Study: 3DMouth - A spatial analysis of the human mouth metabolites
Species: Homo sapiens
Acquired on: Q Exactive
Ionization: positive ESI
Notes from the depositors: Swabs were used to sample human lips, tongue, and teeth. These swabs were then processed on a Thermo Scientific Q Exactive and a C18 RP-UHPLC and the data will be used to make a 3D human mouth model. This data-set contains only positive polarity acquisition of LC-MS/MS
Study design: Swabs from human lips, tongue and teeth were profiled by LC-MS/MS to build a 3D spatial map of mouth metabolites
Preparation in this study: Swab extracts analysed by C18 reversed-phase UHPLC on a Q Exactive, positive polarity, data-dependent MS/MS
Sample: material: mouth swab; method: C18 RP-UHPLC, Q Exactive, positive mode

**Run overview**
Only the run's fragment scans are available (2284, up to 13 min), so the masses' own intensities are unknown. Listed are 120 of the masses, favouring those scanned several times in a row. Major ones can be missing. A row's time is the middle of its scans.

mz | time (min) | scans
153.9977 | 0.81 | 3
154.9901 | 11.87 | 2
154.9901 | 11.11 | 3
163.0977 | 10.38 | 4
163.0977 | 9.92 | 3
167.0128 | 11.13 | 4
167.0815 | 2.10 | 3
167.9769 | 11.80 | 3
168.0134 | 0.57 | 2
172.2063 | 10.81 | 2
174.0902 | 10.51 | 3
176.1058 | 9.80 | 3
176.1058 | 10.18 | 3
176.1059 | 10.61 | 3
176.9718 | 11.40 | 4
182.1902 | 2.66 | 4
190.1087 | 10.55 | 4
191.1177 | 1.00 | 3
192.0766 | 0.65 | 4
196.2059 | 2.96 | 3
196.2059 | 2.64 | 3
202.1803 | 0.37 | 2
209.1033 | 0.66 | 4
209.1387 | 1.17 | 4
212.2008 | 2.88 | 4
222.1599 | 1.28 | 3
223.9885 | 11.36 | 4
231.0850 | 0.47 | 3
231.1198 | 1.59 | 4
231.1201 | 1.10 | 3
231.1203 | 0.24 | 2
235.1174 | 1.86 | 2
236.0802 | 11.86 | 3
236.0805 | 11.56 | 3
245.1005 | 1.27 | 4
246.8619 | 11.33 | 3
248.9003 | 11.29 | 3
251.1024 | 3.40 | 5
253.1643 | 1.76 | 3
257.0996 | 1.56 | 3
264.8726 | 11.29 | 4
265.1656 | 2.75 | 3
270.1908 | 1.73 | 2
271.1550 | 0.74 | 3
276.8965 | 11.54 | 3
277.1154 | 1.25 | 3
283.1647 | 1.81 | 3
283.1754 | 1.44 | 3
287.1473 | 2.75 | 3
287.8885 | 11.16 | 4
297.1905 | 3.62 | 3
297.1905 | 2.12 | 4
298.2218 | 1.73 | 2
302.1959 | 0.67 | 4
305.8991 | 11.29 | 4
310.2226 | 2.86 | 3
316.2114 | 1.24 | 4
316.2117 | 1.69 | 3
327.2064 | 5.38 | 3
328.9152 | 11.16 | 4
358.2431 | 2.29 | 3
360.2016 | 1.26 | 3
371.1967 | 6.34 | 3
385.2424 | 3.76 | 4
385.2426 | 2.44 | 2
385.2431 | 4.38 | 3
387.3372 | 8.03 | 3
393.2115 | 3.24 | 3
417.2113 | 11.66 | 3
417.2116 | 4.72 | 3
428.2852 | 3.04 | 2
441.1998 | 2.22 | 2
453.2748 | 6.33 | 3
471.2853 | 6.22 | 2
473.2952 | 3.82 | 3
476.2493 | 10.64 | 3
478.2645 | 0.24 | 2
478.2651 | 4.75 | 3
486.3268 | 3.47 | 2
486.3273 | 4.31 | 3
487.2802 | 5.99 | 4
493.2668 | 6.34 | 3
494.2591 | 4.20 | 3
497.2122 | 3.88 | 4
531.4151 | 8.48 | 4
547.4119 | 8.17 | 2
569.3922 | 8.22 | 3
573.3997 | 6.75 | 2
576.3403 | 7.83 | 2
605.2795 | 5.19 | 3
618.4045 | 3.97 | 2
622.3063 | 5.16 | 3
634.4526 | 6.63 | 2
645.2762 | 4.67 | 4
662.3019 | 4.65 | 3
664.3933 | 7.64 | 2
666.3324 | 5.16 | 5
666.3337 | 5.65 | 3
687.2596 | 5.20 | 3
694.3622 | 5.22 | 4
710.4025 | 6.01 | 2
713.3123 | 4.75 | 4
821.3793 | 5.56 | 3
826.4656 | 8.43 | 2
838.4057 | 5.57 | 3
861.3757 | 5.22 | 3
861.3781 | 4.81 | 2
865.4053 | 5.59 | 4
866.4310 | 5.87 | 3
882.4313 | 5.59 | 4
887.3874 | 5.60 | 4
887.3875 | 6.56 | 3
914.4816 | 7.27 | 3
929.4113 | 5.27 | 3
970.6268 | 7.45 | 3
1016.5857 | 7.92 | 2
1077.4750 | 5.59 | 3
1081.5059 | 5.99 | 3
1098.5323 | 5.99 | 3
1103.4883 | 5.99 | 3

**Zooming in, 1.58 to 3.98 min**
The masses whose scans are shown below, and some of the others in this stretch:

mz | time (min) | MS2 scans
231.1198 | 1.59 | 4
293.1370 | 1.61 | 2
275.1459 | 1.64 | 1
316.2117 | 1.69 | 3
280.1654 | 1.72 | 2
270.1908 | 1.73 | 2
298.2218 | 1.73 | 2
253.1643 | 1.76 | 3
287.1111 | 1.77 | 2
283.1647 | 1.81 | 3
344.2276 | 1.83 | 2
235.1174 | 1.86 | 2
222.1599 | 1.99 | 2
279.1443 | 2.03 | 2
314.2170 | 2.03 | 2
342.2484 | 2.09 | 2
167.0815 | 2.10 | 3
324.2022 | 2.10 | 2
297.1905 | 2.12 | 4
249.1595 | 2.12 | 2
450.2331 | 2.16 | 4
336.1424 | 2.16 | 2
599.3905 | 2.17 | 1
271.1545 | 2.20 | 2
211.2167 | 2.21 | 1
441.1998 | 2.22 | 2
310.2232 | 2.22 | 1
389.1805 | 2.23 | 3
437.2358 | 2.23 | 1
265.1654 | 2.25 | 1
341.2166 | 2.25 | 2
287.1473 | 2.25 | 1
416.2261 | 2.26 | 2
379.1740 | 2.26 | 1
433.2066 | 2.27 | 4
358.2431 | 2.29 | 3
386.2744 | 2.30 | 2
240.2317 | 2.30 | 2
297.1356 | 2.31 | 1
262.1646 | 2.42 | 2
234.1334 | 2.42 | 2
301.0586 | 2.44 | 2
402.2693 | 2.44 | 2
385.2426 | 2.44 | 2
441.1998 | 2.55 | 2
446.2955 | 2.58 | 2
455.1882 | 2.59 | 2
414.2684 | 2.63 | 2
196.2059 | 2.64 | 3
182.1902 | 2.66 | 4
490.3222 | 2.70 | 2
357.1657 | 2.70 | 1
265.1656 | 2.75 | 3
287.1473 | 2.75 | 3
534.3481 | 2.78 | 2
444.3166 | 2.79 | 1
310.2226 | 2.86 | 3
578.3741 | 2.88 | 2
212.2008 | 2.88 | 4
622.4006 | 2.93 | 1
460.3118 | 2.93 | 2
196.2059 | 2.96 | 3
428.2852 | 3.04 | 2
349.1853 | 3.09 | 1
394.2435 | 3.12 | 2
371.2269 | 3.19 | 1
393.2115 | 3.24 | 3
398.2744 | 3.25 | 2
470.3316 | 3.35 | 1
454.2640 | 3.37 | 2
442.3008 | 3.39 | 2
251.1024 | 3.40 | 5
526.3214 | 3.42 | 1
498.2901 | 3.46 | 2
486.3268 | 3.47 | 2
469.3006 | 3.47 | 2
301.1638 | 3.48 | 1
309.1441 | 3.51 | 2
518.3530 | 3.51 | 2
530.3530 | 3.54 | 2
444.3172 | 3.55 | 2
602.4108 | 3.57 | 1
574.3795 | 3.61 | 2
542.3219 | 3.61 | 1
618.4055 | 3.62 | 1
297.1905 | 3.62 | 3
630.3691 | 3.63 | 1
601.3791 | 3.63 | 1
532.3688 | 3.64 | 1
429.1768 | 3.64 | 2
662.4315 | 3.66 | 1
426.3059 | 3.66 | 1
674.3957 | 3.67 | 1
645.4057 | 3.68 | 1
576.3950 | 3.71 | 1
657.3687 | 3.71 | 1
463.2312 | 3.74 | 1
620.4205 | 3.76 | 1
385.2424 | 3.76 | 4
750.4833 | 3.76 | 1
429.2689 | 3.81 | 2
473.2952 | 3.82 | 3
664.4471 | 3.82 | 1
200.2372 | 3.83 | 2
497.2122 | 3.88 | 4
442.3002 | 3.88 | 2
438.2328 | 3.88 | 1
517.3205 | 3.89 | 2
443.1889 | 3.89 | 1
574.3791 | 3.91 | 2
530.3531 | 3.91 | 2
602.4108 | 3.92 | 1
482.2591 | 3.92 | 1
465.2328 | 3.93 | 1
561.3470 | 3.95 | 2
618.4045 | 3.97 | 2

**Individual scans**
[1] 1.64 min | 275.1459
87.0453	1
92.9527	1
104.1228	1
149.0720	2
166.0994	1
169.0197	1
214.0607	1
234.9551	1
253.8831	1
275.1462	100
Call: Ion formula C11H24NaO6+; adduct and structure open. Another ion of the same compound would help confirm this.

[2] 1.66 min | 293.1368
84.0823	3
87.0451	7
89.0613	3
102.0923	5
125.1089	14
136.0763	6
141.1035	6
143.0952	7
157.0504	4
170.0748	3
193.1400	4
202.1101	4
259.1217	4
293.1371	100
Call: Small ions: 125.1089 C7H13N2+, 89.0613 C4H9O2+, 87.0451 C4H7O2+, 84.0823 C5H10N+.

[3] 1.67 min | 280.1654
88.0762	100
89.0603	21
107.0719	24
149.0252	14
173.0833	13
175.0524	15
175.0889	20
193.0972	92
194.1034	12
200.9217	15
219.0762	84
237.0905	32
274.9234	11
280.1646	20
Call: Ion formula probably C14H22N3O3+.
Assigned peaks: 280.1646: C14H22N3O3+ (precursor) | 193.0972: C10H13N2O2+ (C4H9NO lost) | 149.0252: C8H5O3+ | 107.0719: C4H11O3+ | 88.0762: C4H10NO+

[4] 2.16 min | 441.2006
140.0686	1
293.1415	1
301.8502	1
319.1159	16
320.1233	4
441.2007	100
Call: C23H26N6NaO2+; most likely C23H26N6O2 as [M+Na]+. No structure assigned. Likely class: Benzene and substituted derivatives. Another ion of the same compound would help confirm this.
Assigned peaks: 441.2007: C23H26N6NaO2+ (precursor) | 319.1159: C16H16N4NaO2+ | 293.1415: C17H17N4O+ | 140.0686: C5H11NNaO2+

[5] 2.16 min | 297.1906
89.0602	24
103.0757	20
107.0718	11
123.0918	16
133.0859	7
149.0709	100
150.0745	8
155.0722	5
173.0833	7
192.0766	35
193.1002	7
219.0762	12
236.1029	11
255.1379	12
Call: Ion formula C13H29O7+; adduct and structure open. A better scan would help confirm this. Much of the strong signal is not assigned to this ion.

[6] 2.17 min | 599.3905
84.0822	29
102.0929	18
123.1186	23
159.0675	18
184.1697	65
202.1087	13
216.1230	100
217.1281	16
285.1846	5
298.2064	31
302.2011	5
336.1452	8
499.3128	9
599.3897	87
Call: Ion formula probably C31H55N2O9+.
Assigned peaks: 599.3897: C31H55N2O9+ (precursor) | 216.1230: C10H18NO4+ | 202.1087: C9H16NO4+ | 184.1697: C11H22NO+ | 123.1186: C9H15+ | 102.0929: C5H12NO+ | 84.0822: C5H10N+

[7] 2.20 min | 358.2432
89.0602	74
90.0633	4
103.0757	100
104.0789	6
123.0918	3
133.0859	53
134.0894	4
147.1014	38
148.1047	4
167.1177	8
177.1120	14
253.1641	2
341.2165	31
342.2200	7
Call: Likely COCCOCCOCCOCCOCCOCCOCCO (C15H32O8, [M+NH4]+). Likely class: Organooxygen compounds.
Candidates for C15H32O8 [M+NH4]+, with the chance of each: COCCOCCOCCOCCOCCOCCOCCO, p=76% | none of these, p=24%
Assigned peaks: 341.2165: C15H33O8+ (NH3 lost) | 177.1120: C8H17O4+ | 147.1014: C7H15O3+ (*CCOCCOCCOC) | 103.0757: C5H11O2+ (*CCOCCOC) | 89.0602: C4H9O2+

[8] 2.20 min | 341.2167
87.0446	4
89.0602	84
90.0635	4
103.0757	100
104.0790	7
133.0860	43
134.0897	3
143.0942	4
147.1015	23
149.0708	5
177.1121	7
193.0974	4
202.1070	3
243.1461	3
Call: [M+H]+ of C15H32O8; a weak lead is COCCOCCOCCOCCOCCOCCOCCO or something close to it. Likely class: Organooxygen compounds.
Candidates for C15H32O8 [M+H]+, with the chance of each: COCCOCCOCCOCCOCCOCCOCCO, p=41% | none of these, p=59%
Assigned peaks: 177.1121: C8H17O4+ | 147.1015: C7H15O3+ | 103.0757: C5H11O2+ | 89.0602: C4H9O2+ | 87.0446: C4H7O2+

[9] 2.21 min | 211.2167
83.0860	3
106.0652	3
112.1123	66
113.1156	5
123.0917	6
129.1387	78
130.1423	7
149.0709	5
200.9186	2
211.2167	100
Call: C13H27N2+; most likely C13H26N2 as [M+H]+. No structure assigned.
Assigned peaks: 211.2167: C13H27N2+ (precursor) | 129.1387: C7H17N2+ (C6H10 lost) | 112.1123: C7H14N+ (C6H13N lost) | 83.0860: C6H11+

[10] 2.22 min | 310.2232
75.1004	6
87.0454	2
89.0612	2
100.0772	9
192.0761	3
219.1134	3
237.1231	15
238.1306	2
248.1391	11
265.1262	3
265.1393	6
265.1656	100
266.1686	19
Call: Precursor loses C2H7N to 265.1656. Small ions: 100.0772 C5H10NO+. Candidate ion formulas, none certain: C14H32NO6+, score 0.36.

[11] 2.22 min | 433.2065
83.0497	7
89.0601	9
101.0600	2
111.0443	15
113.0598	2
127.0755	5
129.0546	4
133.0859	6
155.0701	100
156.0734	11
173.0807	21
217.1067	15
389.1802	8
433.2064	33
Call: [M+H]+ of C20H32O10; best candidate, uncertain: 1,4,7,14,17,20-hexaoxacyclohexacosane-8,13,21,26-tetrone, O=C1CCCCC(=O)OCCOCCOC(=O)CCCCC(=O)OCCOCCO1. Likely class: Carboxylic acids and derivatives.
Candidates for C20H32O10 [M+H]+, with the chance of each: 1,4,7,14,17,20-hexaoxacyclohexacosane-8,13,21,26-tetrone, O=C1CCCCC(=O)OCCOCCOC(=O)CCCCC(=O)OCCOCCO1, p=67% | none of these, p=33%
Assigned peaks: 433.2064: C20H33O10+ (precursor) | 389.1802: C18H29O9+ (C2H4O lost) | 217.1067: C10H17O5+ | 173.0807: C8H13O4+ | 129.0546: C6H9O3+ | 127.0755: C7H11O2+ | 111.0443: C6H7O2+ | 89.0601: C4H9O2+ | 83.0497: C5H7O+

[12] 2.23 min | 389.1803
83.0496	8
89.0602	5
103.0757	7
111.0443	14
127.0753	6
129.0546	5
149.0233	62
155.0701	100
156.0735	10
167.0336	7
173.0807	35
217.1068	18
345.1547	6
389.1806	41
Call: [M+H]+ of C18H28O9; best candidate, uncertain: 1,4,7,14,17-pentaoxacyclotricosane-8,13,18,23-tetrone, O=C1CCCCC(=O)OCCOC(=O)CCCCC(=O)OCCOCCO1.
Candidates for C18H28O9 [M+H]+, with the chance of each: 1,4,7,14,17-pentaoxacyclotricosane-8,13,18,23-tetrone, O=C1CCCCC(=O)OCCOC(=O)CCCCC(=O)OCCOCCO1, p=65% | none of these, p=35%
Assigned peaks: 389.1806: C18H29O9+ (precursor) | 345.1547: C16H25O8+ (C2H4O lost) | 217.1068: C10H17O5+ | 173.0807: C8H13O4+ | 167.0336: C8H7O4+ | 149.0233: C8H5O3+ | 129.0546: C6H9O3+ | 127.0753: C7H11O2+ | 111.0443: C6H7O2+ | 103.0757: C5H11O2+ | 89.0602: C4H9O2+ | 83.0496: C5H7O+

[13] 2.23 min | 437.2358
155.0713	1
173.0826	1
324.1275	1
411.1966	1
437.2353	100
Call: Likely Nonaethylene glycol, OCCOCCOCCOCCOCCOCCOCCOCCOCCO (C18H38O10, [M+Na]+). Likely class: Organooxygen compounds. Another ion of the same compound would help confirm this.
Assigned peaks: 437.2353: C18H38NaO10+ (precursor) | 173.0826: C8H13O4+

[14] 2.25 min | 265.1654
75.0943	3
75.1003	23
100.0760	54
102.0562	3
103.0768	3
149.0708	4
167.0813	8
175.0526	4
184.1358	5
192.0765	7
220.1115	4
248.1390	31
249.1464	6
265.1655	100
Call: C13H21N4O2+; most likely C13H20N4O2 as [M+H]+. No structure assigned. Likely class: Benzene and substituted derivatives.
Assigned peaks: 265.1655: C13H21N4O2+ (precursor) | 248.1390: C13H18N3O2+ (NH3 lost) | 192.0765: C9H10N3O2+ (C4H11N lost) | 167.0813: C8H11N2O2+ (C5H10N2 lost) | 149.0708: C8H9N2O+ | 103.0768: C5H11O2+ | 102.0562: C4H8NO2+ | 100.0760: C5H10NO+

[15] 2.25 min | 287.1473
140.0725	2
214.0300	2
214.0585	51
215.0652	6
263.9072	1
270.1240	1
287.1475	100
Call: Elutes with scan 14, and the two masses fit one molecule, C13H20N4O2, as [M+H]+ there and [M+Na]+ here. The ion is then C13H20N4NaO2+.
Assigned peaks: 287.1475: C13H20N4NaO2+ (precursor) | 214.0585: C9H9N3NaO2+ (C4H11N lost) | 140.0725: C7H10NO2+

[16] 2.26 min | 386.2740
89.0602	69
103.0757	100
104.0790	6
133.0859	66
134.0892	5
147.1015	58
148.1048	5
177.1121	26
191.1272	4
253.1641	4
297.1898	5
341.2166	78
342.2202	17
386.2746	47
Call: Ion formula probably C17H40NO8+.
Assigned peaks: 386.2746: C17H40NO8+ (precursor) | 341.2166: C15H33O8+ (C2H7N lost) | 297.1898: C13H29O7+ (C4H11NO lost) | 253.1641: C11H25O6+ | 177.1121: C8H17O4+ | 147.1015: C7H15O3+ | 103.0757: C5H11O2+ | 89.0602: C4H9O2+

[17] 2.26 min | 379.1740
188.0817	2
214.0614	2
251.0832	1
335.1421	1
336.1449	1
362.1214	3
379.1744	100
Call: Comes out with scan 7, and the two masses fit one molecule, C15H32O8, as [M+NH4]+ there and [M+K]+ here. So this ion is probably C15H32KO8+.

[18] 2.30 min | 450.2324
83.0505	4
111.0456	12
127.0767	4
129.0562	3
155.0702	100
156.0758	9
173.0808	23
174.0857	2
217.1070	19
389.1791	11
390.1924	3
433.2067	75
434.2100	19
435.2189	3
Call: Likely 1,4,7,14,17,20-hexaoxacyclohexacosane-8,13,21,26-tetrone, O=C1CCCCC(=O)OCCOCCOC(=O)CCCCC(=O)OCCOCCO1 (C20H32O10, [M+NH4]+). Likely class: Carboxylic acids and derivatives.
Candidates for C20H32O10 [M+NH4]+, with the chance of each: 1,4,7,14,17,20-hexaoxacyclohexacosane-8,13,21,26-tetrone, O=C1CCCCC(=O)OCCOCCOC(=O)CCCCC(=O)OCCOCCO1, p=74% | none of these, p=26%
Assigned peaks: 433.2067: C20H33O10+ (NH3 lost) | 389.1791: C18H29O9+ (C2H7NO lost) | 217.1070: C10H17O5+ | 173.0808: C8H13O4+ | 111.0456: C6H7O2+ | 83.0505: C5H7O+

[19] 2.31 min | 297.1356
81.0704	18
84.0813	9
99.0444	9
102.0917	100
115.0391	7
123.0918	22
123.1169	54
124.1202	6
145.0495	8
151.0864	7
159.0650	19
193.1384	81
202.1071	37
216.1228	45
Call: Small ions: 84.0813 C5H10N+, 81.0704 C6H9+.

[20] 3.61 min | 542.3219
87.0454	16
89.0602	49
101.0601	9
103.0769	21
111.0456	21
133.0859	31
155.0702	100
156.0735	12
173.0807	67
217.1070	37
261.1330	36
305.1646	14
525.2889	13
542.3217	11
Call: C24H48NO12+; most likely C24H44O12 as [M+NH4]+. No structure assigned. Likely class: Carboxylic acids and derivatives.
Assigned peaks: 542.3217: C24H48NO12+ (precursor) | 525.2889: C24H45O12+ (NH3 lost) | 261.1330: C12H21O6+ | 217.1070: C10H17O5+ | 173.0807: C8H13O4+ | 111.0456: C6H7O2+ | 103.0769: C5H11O2+ | 101.0601: C5H9O2+ | 89.0602: C4H9O2+ | 87.0454: C4H7O2+

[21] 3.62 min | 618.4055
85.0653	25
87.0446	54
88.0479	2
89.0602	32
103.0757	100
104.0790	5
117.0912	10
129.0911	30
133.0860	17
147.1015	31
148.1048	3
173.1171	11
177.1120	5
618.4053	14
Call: [M+NH4]+ of C28H56O13; best candidate, uncertain: C=CCOCCOCCOCCOCCOCCOCCOCCOCCOCCOCCOCCOCCOC. Likely class: Organooxygen compounds.
Candidates for C28H56O13 [M+NH4]+, with the chance of each: C=CCOCCOCCOCCOCCOCCOCCOCCOCCOCCOCCOCCOCCOC, p=58% | COCCOCCOCCOCCOCCOCCOCCOCCOCCOCCOCCOC1CCCCO1, p=5% | C=COCCCOCCOCCOCCOCCOCCOCCOCCOCCOCCOCCOCCOC, p=3% | none of these, p=34%
Assigned peaks: 618.4053: C28H60NO13+ (precursor) | 177.1120: C8H17O4+ | 173.1171: C9H17O3+ | 147.1015: C7H15O3+ | 129.0911: C7H13O2+ | 117.0912: C6H13O2+ | 103.0757: C5H11O2+ | 89.0602: C4H9O2+ | 87.0446: C4H7O2+ | 85.0653: C5H9O+

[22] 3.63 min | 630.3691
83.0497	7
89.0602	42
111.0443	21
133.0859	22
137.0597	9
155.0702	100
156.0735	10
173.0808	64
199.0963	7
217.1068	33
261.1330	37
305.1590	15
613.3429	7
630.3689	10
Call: C28H56NO14+; most likely C28H52O14 as [M+NH4]+. No structure assigned.
Assigned peaks: 630.3689: C28H56NO14+ (precursor) | 613.3429: C28H53O14+ (NH3 lost) | 305.1590: C14H25O7+ | 261.1330: C12H21O6+ | 217.1068: C10H17O5+ | 199.0963: C10H15O4+ | 173.0808: C8H13O4+ | 137.0597: C8H9O2+ | 111.0443: C6H7O2+ | 89.0602: C4H9O2+ | 83.0497: C5H7O+

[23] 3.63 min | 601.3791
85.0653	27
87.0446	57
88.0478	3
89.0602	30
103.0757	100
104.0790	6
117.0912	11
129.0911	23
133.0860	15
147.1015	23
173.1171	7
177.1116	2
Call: Elutes with scan 21, and the two masses fit one molecule, C28H56O13, as [M+NH4]+ there and [M+H]+ here. That would make the ion C28H57O13+.
Assigned peaks: 173.1171: C9H17O3+ | 147.1015: C7H15O3+ | 129.0911: C7H13O2+ | 117.0912: C6H13O2+ | 103.0757: C5H11O2+ | 89.0602: C4H9O2+ | 87.0446: C4H7O2+ | 85.0653: C5H9O+

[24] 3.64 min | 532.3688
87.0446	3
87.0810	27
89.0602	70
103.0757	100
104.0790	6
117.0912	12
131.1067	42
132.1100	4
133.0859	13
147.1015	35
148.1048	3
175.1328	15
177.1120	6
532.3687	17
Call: C24H54NO11+; most likely C24H50O11 as [M+NH4]+. No structure assigned. Likely class: Organooxygen compounds.
Assigned peaks: 532.3687: C24H54NO11+ (precursor) | 177.1120: C8H17O4+ | 175.1328: C9H19O3+ | 147.1015: C7H15O3+ | 131.1067: C7H15O2+ | 117.0912: C6H13O2+ | 103.0757: C5H11O2+ | 89.0602: C4H9O2+ | 87.0810: C5H11O+

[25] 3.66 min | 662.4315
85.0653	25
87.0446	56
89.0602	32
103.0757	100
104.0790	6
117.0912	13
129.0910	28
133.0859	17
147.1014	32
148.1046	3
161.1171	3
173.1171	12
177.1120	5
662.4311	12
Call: C30H64NO14+; most likely C30H60O14 as [M+NH4]+. No structure assigned. Likely class: Organooxygen compounds.
Assigned peaks: 662.4311: C30H64NO14+ (precursor) | 177.1120: C8H17O4+ | 173.1171: C9H17O3+ | 147.1014: C7H15O3+ | 129.0910: C7H13O2+ | 117.0912: C6H13O2+ | 103.0757: C5H11O2+ | 89.0602: C4H9O2+ | 87.0446: C4H7O2+ | 85.0653: C5H9O+

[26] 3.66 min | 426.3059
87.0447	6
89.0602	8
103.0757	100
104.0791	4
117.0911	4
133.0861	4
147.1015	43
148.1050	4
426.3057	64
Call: Ion formula C20H44NO8+; adduct and structure open.
Assigned peaks: 426.3057: C20H44NO8+ (precursor) | 147.1015: C7H15O3+ | 103.0757: C5H11O2+ | 89.0602: C4H9O2+ | 87.0447: C4H7O2+

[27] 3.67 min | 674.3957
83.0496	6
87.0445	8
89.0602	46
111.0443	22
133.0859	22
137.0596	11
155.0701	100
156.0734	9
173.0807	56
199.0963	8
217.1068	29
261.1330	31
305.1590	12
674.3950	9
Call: C30H60NO15+; most likely C30H56O15 as [M+NH4]+. No structure assigned.
Assigned peaks: 674.3950: C30H60NO15+ (precursor) | 305.1590: C14H25O7+ | 261.1330: C12H21O6+ | 217.1068: C10H17O5+ | 199.0963: C10H15O4+ | 173.0807: C8H13O4+ | 137.0596: C8H9O2+ | 111.0443: C6H7O2+ | 89.0602: C4H9O2+ | 87.0445: C4H7O2+ | 83.0496: C5H7O+

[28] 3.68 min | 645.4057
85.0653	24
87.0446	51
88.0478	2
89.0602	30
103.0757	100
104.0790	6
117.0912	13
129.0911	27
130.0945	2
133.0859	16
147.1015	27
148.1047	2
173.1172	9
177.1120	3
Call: Comes out with scan 25, and the two masses fit one molecule, C30H60O14, as [M+NH4]+ there and [M+H]+ here. The ion is then C30H61O14+.
Assigned peaks: 173.1172: C9H17O3+ | 147.1015: C7H15O3+ | 129.0911: C7H13O2+ | 117.0912: C6H13O2+ | 103.0757: C5H11O2+ | 89.0602: C4H9O2+ | 87.0446: C4H7O2+ | 85.0653: C5H9O+

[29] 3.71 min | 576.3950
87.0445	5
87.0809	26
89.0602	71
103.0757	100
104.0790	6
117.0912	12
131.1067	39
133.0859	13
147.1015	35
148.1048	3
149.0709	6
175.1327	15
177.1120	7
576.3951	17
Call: C26H58NO12+; most likely C26H54O12 as [M+NH4]+. No structure assigned. Likely class: Organooxygen compounds.
Candidates for C26H54O12 [M+NH4]+, with the chance of each: COCCOCCOCCOCCOCCOCCOCCOCCOCCOCCOCCOC(C)C, p=7% | CCCOCCOCCOCCOCCOCCOCCOCCOCCOCCOCCOCCOC, p=7% | none of these, p=86%
Assigned peaks: 576.3951: C26H58NO12+ (precursor) | 177.1120: C8H17O4+ | 175.1327: C9H19O3+ | 147.1015: C7H15O3+ | 131.1067: C7H15O2+ | 117.0912: C6H13O2+ | 103.0757: C5H11O2+ | 89.0602: C4H9O2+ | 87.0809: C5H11O+ | 87.0445: C4H7O2+

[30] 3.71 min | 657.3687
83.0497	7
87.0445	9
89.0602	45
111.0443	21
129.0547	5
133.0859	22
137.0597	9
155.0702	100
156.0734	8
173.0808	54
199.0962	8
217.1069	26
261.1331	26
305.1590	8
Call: Elutes with scan 27, and together they fit one molecule, C30H56O15, as [M+NH4]+ there and [M+H]+ here. The ion is then C30H57O15+.
Assigned peaks: 305.1590: C14H25O7+ | 261.1331: C12H21O6+ | 217.1069: C10H17O5+ | 199.0962: C10H15O4+ | 173.0808: C8H13O4+ | 137.0597: C8H9O2+ | 129.0547: C6H9O3+ | 111.0443: C6H7O2+ | 89.0602: C4H9O2+ | 87.0445: C4H7O2+ | 83.0497: C5H7O+

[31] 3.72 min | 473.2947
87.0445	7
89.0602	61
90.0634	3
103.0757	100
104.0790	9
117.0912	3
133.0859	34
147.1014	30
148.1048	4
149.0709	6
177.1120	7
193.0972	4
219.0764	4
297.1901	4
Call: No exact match. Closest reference: undecaethylene glycol, OCCOCCOCCOCCOCCOCCOCCOCCOCCOCCOCCO ([M+H]+ 503.3062), shifted by -30.0106 (-CH2O). 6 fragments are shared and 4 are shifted. Ion C21H45O11+, neutral C21H44O11. The formula is firmer than the structure.
Assigned peaks: 297.1901: C13H29O7+ | 177.1120: C8H17O4+ | 147.1014: C7H15O3+ | 117.0912: C6H13O2+ | 103.0757: C5H11O2+ | 89.0602: C4H9O2+ | 87.0445: C4H7O2+

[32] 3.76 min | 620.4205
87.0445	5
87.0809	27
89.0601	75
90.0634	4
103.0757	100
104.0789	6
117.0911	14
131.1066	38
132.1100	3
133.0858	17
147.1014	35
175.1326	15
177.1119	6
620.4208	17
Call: C28H62NO13+; most likely C28H58O13 as [M+NH4]+. No structure assigned. Likely class: Organooxygen compounds.
Assigned peaks: 620.4208: C28H62NO13+ (precursor) | 177.1119: C8H17O4+ | 175.1326: C9H19O3+ | 147.1014: C7H15O3+ | 131.1066: C7H15O2+ | 117.0911: C6H13O2+ | 103.0757: C5H11O2+ | 89.0601: C4H9O2+ | 87.0809: C5H11O+ | 87.0445: C4H7O2+

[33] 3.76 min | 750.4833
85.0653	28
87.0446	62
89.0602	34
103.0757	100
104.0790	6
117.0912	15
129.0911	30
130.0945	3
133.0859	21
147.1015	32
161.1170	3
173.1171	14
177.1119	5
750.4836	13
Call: C34H72NO16+; most likely C34H68O16 as [M+NH4]+. No structure assigned. Likely class: Organooxygen compounds.
Candidates for C34H68O16 [M+NH4]+, with the chance of each: C=CCOCCOCCOCCOCCOCCOCCOCCOCCOCCOCCOCCOCCOCCOCCOCCOC, p=44% | C=C(C)OCCOCCOCCOCCOCCOCCOCCOCCOCCOCCOCCOCCOCCOCCOCCOC (in silico), p=3% | C=COCCCOCCOCCOCCOCCOCCOCCOCCOCCOCCOCCOCCOCCOCCOCCOC, p=3% | COCCOCCOCCOCCOCCOCCOCCOCCOCCOCCOCCOCCOCCOCCOC1CCCCO1 (in silico), p=3% | none of these, p=47%
Assigned peaks: 750.4836: C34H72NO16+ (precursor) | 177.1119: C8H17O4+ | 173.1171: C9H17O3+ | 147.1015: C7H15O3+ | 129.0911: C7H13O2+ | 117.0912: C6H13O2+ | 103.0757: C5H11O2+ | 89.0602: C4H9O2+ | 87.0446: C4H7O2+ | 85.0653: C5H9O+

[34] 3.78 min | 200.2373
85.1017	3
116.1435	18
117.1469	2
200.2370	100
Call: Ion formula C13H30N+; adduct and structure open. Likely class: Organonitrogen compounds. Possibly formed in the source.
Assigned peaks: 200.2370: C13H30N+ (precursor) | 116.1435: C7H18N+ (C6H12 lost) | 85.1017: C6H13+

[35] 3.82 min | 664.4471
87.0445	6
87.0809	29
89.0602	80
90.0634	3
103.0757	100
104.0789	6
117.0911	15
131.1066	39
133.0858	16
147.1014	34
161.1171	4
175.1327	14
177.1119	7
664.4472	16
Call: C30H66NO14+; most likely C30H62O14 as [M+NH4]+. No structure assigned.
Assigned peaks: 664.4472: C30H66NO14+ (precursor) | 177.1119: C8H17O4+ | 175.1327: C9H19O3+ | 147.1014: C7H15O3+ | 131.1066: C7H15O2+ | 117.0911: C6H13O2+ | 103.0757: C5H11O2+ | 89.0602: C4H9O2+ | 87.0809: C5H11O+ | 87.0445: C4H7O2+

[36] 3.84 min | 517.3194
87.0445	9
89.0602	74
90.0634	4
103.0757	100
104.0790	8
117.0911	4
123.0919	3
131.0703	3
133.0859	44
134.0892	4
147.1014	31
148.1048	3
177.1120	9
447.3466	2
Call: Level 3: related to the [M+H]+ ion of undecaethylene glycol, OCCOCCOCCOCCOCCOCCOCCOCCOCCOCCOCCO, with +CH2 (+14.0157 Da). 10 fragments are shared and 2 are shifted. Likely C23H48O12, observed as [M+H]+. The link is tentative.
Assigned peaks: 177.1120: C8H17O4+ | 147.1014: C7H15O3+ | 131.0703: C6H11O3+ | 117.0911: C6H13O2+ | 103.0757: C5H11O2+ | 89.0602: C4H9O2+ | 87.0445: C4H7O2+

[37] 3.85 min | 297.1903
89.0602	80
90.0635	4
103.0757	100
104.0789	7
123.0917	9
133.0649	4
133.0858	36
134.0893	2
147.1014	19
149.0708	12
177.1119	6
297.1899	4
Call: C13H29O7+; most likely C13H28O7 as [M+H]+. No structure assigned. Likely class: Organooxygen compounds.
Candidates for C13H28O7 [M+H]+, with the chance of each: hexaethylene glycol monomethyl ether, COCCOCCOCCOCCOCCOCCO, p=56% | none of these, p=44%
Assigned peaks: 297.1899: C13H29O7+ (precursor) | 177.1119: C8H17O4+ | 147.1014: C7H15O3+ | 103.0757: C5H11O2+ | 89.0602: C4H9O2+

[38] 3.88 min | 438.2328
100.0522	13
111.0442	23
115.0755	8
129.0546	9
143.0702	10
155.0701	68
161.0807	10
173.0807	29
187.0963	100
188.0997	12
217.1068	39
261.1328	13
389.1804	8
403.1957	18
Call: C19H36NO10+; most likely C19H32O10 as [M+NH4]+. No structure assigned. Likely class: Carboxylic acids and derivatives.
Assigned peaks: 403.1957: C19H31O9+ (H2O + NH3 lost) | 389.1804: C18H29O9+ | 261.1328: C12H21O6+ | 217.1068: C10H17O5+ | 187.0963: C9H15O4+ | 173.0807: C8H13O4+ | 161.0807: C7H13O4+ | 143.0702: C7H11O3+ | 129.0546: C6H9O3+ | 115.0755: C6H11O2+ | 111.0442: C6H7O2+

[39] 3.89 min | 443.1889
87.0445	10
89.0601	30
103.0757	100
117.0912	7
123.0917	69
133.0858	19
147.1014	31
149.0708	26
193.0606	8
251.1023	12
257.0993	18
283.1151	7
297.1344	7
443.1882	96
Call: Appears at about the same time as scan 38, and together they fit one molecule, C19H32O10, as [M+NH4]+ there and [M+Na]+ here. That would make the ion C19H32NaO10+.
Assigned peaks: 443.1882: C19H32NaO10+ (precursor) | 283.1151: C12H20NaO6+ | 257.0993: C10H18NaO6+ | 147.1014: C7H15O3+ | 117.0912: C6H13O2+ | 103.0757: C5H11O2+ | 89.0601: C4H9O2+ | 87.0445: C4H7O2+

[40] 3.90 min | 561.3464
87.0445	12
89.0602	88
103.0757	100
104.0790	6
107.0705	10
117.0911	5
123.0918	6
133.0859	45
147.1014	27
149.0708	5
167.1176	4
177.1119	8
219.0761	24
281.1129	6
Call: C25H53O13+; most likely C25H52O13 as [M+H]+. No structure assigned. Likely class: Organooxygen compounds.
Candidates for C25H52O13 [M+H]+, with the chance of each: COCCOCCOCCOCCOCCOCCOCCOCCOCCOCCOCCOCCO, p=51% | none of these, p=49%
Assigned peaks: 177.1119: C8H17O4+ | 147.1014: C7H15O3+ | 117.0911: C6H13O2+ | 107.0705: C4H11O3+ | 103.0757: C5H11O2+ | 89.0602: C4H9O2+ | 87.0445: C4H7O2+

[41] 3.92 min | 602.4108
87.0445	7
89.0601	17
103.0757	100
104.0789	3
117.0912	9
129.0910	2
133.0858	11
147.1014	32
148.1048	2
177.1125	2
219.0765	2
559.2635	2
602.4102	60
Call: C28H60NO12+; most likely C28H56O12 as [M+NH4]+. No structure assigned.
Assigned peaks: 602.4102: C28H60NO12+ (precursor) | 147.1014: C7H15O3+ | 117.0912: C6H13O2+ | 103.0757: C5H11O2+ | 89.0601: C4H9O2+ | 87.0445: C4H7O2+

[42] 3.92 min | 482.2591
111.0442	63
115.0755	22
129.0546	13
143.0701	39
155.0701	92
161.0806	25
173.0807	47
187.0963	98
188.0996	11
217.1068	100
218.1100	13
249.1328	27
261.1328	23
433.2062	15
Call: C21H40NO11+; most likely C21H36O11 as [M+NH4]+. No structure assigned.
Assigned peaks: 433.2062: C20H33O10+ | 261.1328: C12H21O6+ | 249.1328: C11H21O6+ | 217.1068: C10H17O5+ | 187.0963: C9H15O4+ | 173.0807: C8H13O4+ | 161.0806: C7H13O4+ | 143.0701: C7H11O3+ | 129.0546: C6H9O3+ | 115.0755: C6H11O2+ | 111.0442: C6H7O2+

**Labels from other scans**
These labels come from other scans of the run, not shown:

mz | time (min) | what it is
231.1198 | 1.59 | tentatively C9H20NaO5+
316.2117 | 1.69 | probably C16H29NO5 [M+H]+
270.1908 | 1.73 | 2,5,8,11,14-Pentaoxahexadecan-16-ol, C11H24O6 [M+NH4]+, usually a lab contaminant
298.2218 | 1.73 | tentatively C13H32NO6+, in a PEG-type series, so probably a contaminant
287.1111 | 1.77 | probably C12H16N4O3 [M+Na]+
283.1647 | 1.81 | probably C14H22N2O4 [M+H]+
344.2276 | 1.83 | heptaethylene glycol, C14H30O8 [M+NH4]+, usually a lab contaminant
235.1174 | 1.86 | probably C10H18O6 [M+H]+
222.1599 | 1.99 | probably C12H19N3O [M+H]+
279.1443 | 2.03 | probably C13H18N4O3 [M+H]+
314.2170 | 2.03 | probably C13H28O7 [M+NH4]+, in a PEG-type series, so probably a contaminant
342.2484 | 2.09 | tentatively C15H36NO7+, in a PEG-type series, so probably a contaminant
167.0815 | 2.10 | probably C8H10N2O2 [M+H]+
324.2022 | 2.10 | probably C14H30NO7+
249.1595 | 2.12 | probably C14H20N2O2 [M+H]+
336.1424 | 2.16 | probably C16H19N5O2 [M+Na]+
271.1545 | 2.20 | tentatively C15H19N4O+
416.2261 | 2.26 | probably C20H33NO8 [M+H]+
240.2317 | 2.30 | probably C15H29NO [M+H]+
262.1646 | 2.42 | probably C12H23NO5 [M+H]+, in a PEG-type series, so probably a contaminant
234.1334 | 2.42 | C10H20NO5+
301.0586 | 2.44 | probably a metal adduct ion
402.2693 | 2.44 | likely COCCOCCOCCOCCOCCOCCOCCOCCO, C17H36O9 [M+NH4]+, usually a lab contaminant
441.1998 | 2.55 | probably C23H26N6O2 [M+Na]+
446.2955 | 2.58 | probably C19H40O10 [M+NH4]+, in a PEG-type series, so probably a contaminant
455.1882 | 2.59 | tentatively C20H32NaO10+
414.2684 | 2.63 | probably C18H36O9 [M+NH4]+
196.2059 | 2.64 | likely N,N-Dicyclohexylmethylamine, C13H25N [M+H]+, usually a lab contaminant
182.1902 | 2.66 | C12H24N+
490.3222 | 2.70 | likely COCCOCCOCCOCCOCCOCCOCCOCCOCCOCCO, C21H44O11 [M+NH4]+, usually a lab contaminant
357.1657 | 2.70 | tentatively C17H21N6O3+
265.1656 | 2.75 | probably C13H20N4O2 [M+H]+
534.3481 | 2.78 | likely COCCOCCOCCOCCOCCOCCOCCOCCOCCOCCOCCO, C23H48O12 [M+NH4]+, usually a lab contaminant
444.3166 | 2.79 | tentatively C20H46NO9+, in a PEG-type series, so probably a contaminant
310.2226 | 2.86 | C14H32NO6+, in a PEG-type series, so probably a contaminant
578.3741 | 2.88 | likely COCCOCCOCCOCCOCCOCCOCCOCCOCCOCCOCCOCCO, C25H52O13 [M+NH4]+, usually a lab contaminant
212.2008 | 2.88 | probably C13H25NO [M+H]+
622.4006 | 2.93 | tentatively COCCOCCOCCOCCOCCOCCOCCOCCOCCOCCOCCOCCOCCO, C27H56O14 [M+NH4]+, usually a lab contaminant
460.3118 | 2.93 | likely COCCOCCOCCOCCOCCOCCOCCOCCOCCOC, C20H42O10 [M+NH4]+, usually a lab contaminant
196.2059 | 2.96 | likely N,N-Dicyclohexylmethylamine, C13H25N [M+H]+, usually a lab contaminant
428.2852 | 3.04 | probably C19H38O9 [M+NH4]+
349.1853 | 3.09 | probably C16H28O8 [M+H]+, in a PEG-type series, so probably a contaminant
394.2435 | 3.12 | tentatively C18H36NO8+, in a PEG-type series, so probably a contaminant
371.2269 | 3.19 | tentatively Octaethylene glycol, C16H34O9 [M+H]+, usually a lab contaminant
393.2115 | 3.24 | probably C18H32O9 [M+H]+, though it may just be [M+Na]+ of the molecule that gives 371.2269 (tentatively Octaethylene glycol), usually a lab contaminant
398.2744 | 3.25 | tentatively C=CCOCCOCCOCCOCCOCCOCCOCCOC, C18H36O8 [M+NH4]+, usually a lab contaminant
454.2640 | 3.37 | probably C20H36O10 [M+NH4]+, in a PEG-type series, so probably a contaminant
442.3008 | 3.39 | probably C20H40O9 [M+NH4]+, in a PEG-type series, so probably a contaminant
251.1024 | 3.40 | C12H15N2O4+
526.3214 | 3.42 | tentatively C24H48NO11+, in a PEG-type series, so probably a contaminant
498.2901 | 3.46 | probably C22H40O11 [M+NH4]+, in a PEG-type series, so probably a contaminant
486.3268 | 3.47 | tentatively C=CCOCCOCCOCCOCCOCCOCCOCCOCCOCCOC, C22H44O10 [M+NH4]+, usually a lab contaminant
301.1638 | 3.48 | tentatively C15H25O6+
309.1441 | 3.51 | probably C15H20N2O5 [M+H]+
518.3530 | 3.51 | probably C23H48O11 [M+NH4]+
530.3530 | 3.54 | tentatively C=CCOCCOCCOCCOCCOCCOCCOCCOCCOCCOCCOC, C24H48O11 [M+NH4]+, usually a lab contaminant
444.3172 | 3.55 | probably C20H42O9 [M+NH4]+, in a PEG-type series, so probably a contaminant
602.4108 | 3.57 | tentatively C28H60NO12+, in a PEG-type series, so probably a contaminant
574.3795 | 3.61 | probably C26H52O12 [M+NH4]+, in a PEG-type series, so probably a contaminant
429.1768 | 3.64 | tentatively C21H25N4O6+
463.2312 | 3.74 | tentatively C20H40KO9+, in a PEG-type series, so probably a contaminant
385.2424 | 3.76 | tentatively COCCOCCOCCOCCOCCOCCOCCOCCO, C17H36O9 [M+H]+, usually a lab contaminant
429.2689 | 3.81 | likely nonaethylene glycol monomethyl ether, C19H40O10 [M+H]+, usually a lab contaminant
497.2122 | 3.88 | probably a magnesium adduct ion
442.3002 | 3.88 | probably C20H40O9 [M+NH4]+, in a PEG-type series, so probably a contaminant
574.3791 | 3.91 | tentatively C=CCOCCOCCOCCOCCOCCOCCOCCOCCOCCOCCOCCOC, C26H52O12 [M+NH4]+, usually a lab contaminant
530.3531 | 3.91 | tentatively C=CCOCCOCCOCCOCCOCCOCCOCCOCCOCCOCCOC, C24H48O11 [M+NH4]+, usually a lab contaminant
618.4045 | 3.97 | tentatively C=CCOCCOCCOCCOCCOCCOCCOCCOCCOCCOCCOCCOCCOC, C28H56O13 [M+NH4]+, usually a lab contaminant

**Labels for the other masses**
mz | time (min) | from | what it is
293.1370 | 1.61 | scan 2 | not assigned
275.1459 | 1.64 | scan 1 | probably C11H24NaO6+
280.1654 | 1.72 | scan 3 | tentatively C14H22N3O3+
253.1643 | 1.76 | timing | probably [M+H]+ of the molecule that gives 270.1908 (2,5,8,11,14-Pentaoxahexadecan-16-ol), usually a lab contaminant
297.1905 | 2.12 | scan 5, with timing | probably [M+H]+ of the molecule that gives 314.2170 (C13H28O7), in a PEG-type series, so probably a contaminant
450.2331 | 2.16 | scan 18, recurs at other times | likely 1,4,7,14,17,20-hexaoxacyclohexacosane-8,13,21,26-tetrone, C20H32O10 [M+NH4]+, usually a lab contaminant (perhaps background, or a peak's tail)
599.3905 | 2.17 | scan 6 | tentatively C31H55N2O9+
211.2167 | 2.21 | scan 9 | probably C13H26N2 [M+H]+
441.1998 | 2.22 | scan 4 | probably C23H26N6O2 [M+Na]+
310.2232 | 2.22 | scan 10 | not assigned
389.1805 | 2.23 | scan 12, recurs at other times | tentatively 1,4,7,14,17-pentaoxacyclotricosane-8,13,18,23-tetrone, C18H28O9 [M+H]+, usually a lab contaminant (perhaps background, or a peak's tail)
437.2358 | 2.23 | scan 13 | likely Nonaethylene glycol, C18H38O10 [M+Na]+, usually a lab contaminant
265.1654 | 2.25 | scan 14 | probably C13H20N4O2 [M+H]+
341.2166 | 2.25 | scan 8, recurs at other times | tentatively COCCOCCOCCOCCOCCOCCOCCO or an isomer, C15H32O8 [M+H]+, usually a lab contaminant (perhaps background, or a peak's tail)
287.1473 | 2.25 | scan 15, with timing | probably [M+Na]+ of the molecule that gives 265.1654 (C13H20N4O2)
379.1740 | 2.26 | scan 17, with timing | probably [M+K]+ of the molecule that gives 358.2431 (likely COCCOCCOCCOCCOCCOCCOCCO), usually a lab contaminant
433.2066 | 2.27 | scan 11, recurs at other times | tentatively 1,4,7,14,17,20-hexaoxacyclohexacosane-8,13,21,26-tetrone, C20H32O10 [M+H]+, usually a lab contaminant (perhaps background, or a peak's tail)
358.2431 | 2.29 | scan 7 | likely COCCOCCOCCOCCOCCOCCOCCO, C15H32O8 [M+NH4]+, usually a lab contaminant
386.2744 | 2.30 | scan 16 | tentatively C17H40NO8+, in a PEG-type series, so probably a contaminant
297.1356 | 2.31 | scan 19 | not assigned
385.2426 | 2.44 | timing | probably [M+H]+ of the molecule that gives 402.2693 (likely COCCOCCOCCOCCOCCOCCOCCOCCO), usually a lab contaminant
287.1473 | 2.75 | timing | probably [M+Na]+ of the molecule that gives 265.1656 (C13H20N4O2)
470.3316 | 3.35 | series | likely an ethoxylated polymer, in a series with steps of C2H4O
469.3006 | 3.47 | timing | probably [M+H]+ of the molecule that gives 486.3268 (tentatively C=CCOCCOCCOCCOCCOCCOCCOCCOCCOCCOC), usually a lab contaminant
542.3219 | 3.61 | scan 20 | probably C24H44O12 [M+NH4]+
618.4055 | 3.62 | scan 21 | tentatively C=CCOCCOCCOCCOCCOCCOCCOCCOCCOCCOCCOCCOCCOC, C28H56O13 [M+NH4]+, usually a lab contaminant
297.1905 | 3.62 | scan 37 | probably C13H28O7 [M+H]+
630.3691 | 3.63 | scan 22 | probably C28H52O14 [M+NH4]+, in a PEG-type series, so probably a contaminant
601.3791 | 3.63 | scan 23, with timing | probably [M+H]+ of the molecule that gives 618.4055 (tentatively C=CCOCCOCCOCCOCCOCCOCCOCCOCCOCCOCCOCCOCCOC), usually a lab contaminant
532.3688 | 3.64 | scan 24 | probably C24H50O11 [M+NH4]+, in a PEG-type series, so probably a contaminant
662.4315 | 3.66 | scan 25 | probably C30H60O14 [M+NH4]+, in a PEG-type series, so probably a contaminant
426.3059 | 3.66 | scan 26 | C20H44NO8+, in a PEG-type series, so probably a contaminant
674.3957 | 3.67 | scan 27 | probably C30H56O15 [M+NH4]+, in a PEG-type series, so probably a contaminant
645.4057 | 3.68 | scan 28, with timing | probably [M+H]+ of the molecule that gives 662.4315 (C30H60O14), in a PEG-type series, so probably a contaminant
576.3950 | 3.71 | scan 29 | probably C26H54O12 [M+NH4]+, in a PEG-type series, so probably a contaminant
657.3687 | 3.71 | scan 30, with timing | probably [M+H]+ of the molecule that gives 674.3957 (C30H56O15), in a PEG-type series, so probably a contaminant
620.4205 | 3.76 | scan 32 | probably C28H58O13 [M+NH4]+, in a PEG-type series, so probably a contaminant
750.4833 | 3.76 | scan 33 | probably C34H68O16 [M+NH4]+, in a PEG-type series, so probably a contaminant
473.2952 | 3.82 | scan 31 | probably C21H44O11 [M+H]+, in a PEG-type series, so probably a contaminant
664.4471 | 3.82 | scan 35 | probably C30H62O14 [M+NH4]+, in a PEG-type series, so probably a contaminant
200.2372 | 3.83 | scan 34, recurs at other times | C13H30N+ (perhaps background, or a peak's tail)
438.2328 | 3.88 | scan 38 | probably C19H32O10 [M+NH4]+
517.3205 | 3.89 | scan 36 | probably C23H48O12 [M+H]+, in a PEG-type series, so probably a contaminant
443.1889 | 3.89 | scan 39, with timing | probably [M+Na]+ of the molecule that gives 438.2328 (C19H32O10)
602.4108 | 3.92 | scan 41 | probably C28H56O12 [M+NH4]+, in a PEG-type series, so probably a contaminant
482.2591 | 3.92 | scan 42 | probably C21H36O11 [M+NH4]+
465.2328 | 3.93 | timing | probably [M+H]+ of the molecule that gives 482.2591 (C21H36O11)
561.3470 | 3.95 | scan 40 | probably C25H52O13 [M+H]+, in a PEG-type series, so probably a contaminant

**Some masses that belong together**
- At 1.73 min, 2 masses probably come from one molecule, 2,5,8,11,14-Pentaoxahexadecan-16-ol (C11H24O6), usually a lab contaminant: 270.1908 [M+NH4]+ and 253.1643 [M+H]+.
- At 2.03 min, 2 masses probably come from one molecule, C13H28O7, in a PEG-type series, so probably a contaminant: 314.2170 [M+NH4]+ and 297.1905 [M+H]+.
- At 2.25 min, 2 masses probably come from one molecule, C13H20N4O2: 265.1654 [M+H]+ and 287.1473 [M+Na]+.
- At 2.29 min, 2 masses probably come from one molecule, likely COCCOCCOCCOCCOCCOCCOCCO (C15H32O8), usually a lab contaminant: 358.2431 [M+NH4]+ and 379.1740 [M+K]+.
- At 2.44 min, 2 masses probably come from one molecule, likely COCCOCCOCCOCCOCCOCCOCCOCCO (C17H36O9), usually a lab contaminant: 402.2693 [M+NH4]+ and 385.2426 [M+H]+.
- At 2.75 min, 2 masses probably come from one molecule, C13H20N4O2: 265.1656 [M+H]+ and 287.1473 [M+Na]+.
- At 3.47 min, 2 masses probably come from one molecule, tentatively C=CCOCCOCCOCCOCCOCCOCCOCCOCCOCCOC (C22H44O10), usually a lab contaminant: 486.3268 [M+NH4]+ and 469.3006 [M+H]+.
- At 3.62 min, 2 masses probably come from one molecule, tentatively C=CCOCCOCCOCCOCCOCCOCCOCCOCCOCCOCCOCCOCCOC (C28H56O13), usually a lab contaminant: 618.4055 [M+NH4]+ and 601.3791 [M+H]+.
- At 3.66 min, 2 masses probably come from one molecule, C30H60O14, in a PEG-type series, so probably a contaminant: 662.4315 [M+NH4]+ and 645.4057 [M+H]+.
- At 3.67 min, 2 masses probably come from one molecule, C30H56O15, in a PEG-type series, so probably a contaminant: 674.3957 [M+NH4]+ and 657.3687 [M+H]+.
- At 3.88 min, 2 masses probably come from one molecule, C19H32O10: 438.2328 [M+NH4]+ and 443.1889 [M+Na]+.
- At 3.92 min, 2 masses probably come from one molecule, C21H36O11: 482.2591 [M+NH4]+ and 465.2328 [M+H]+.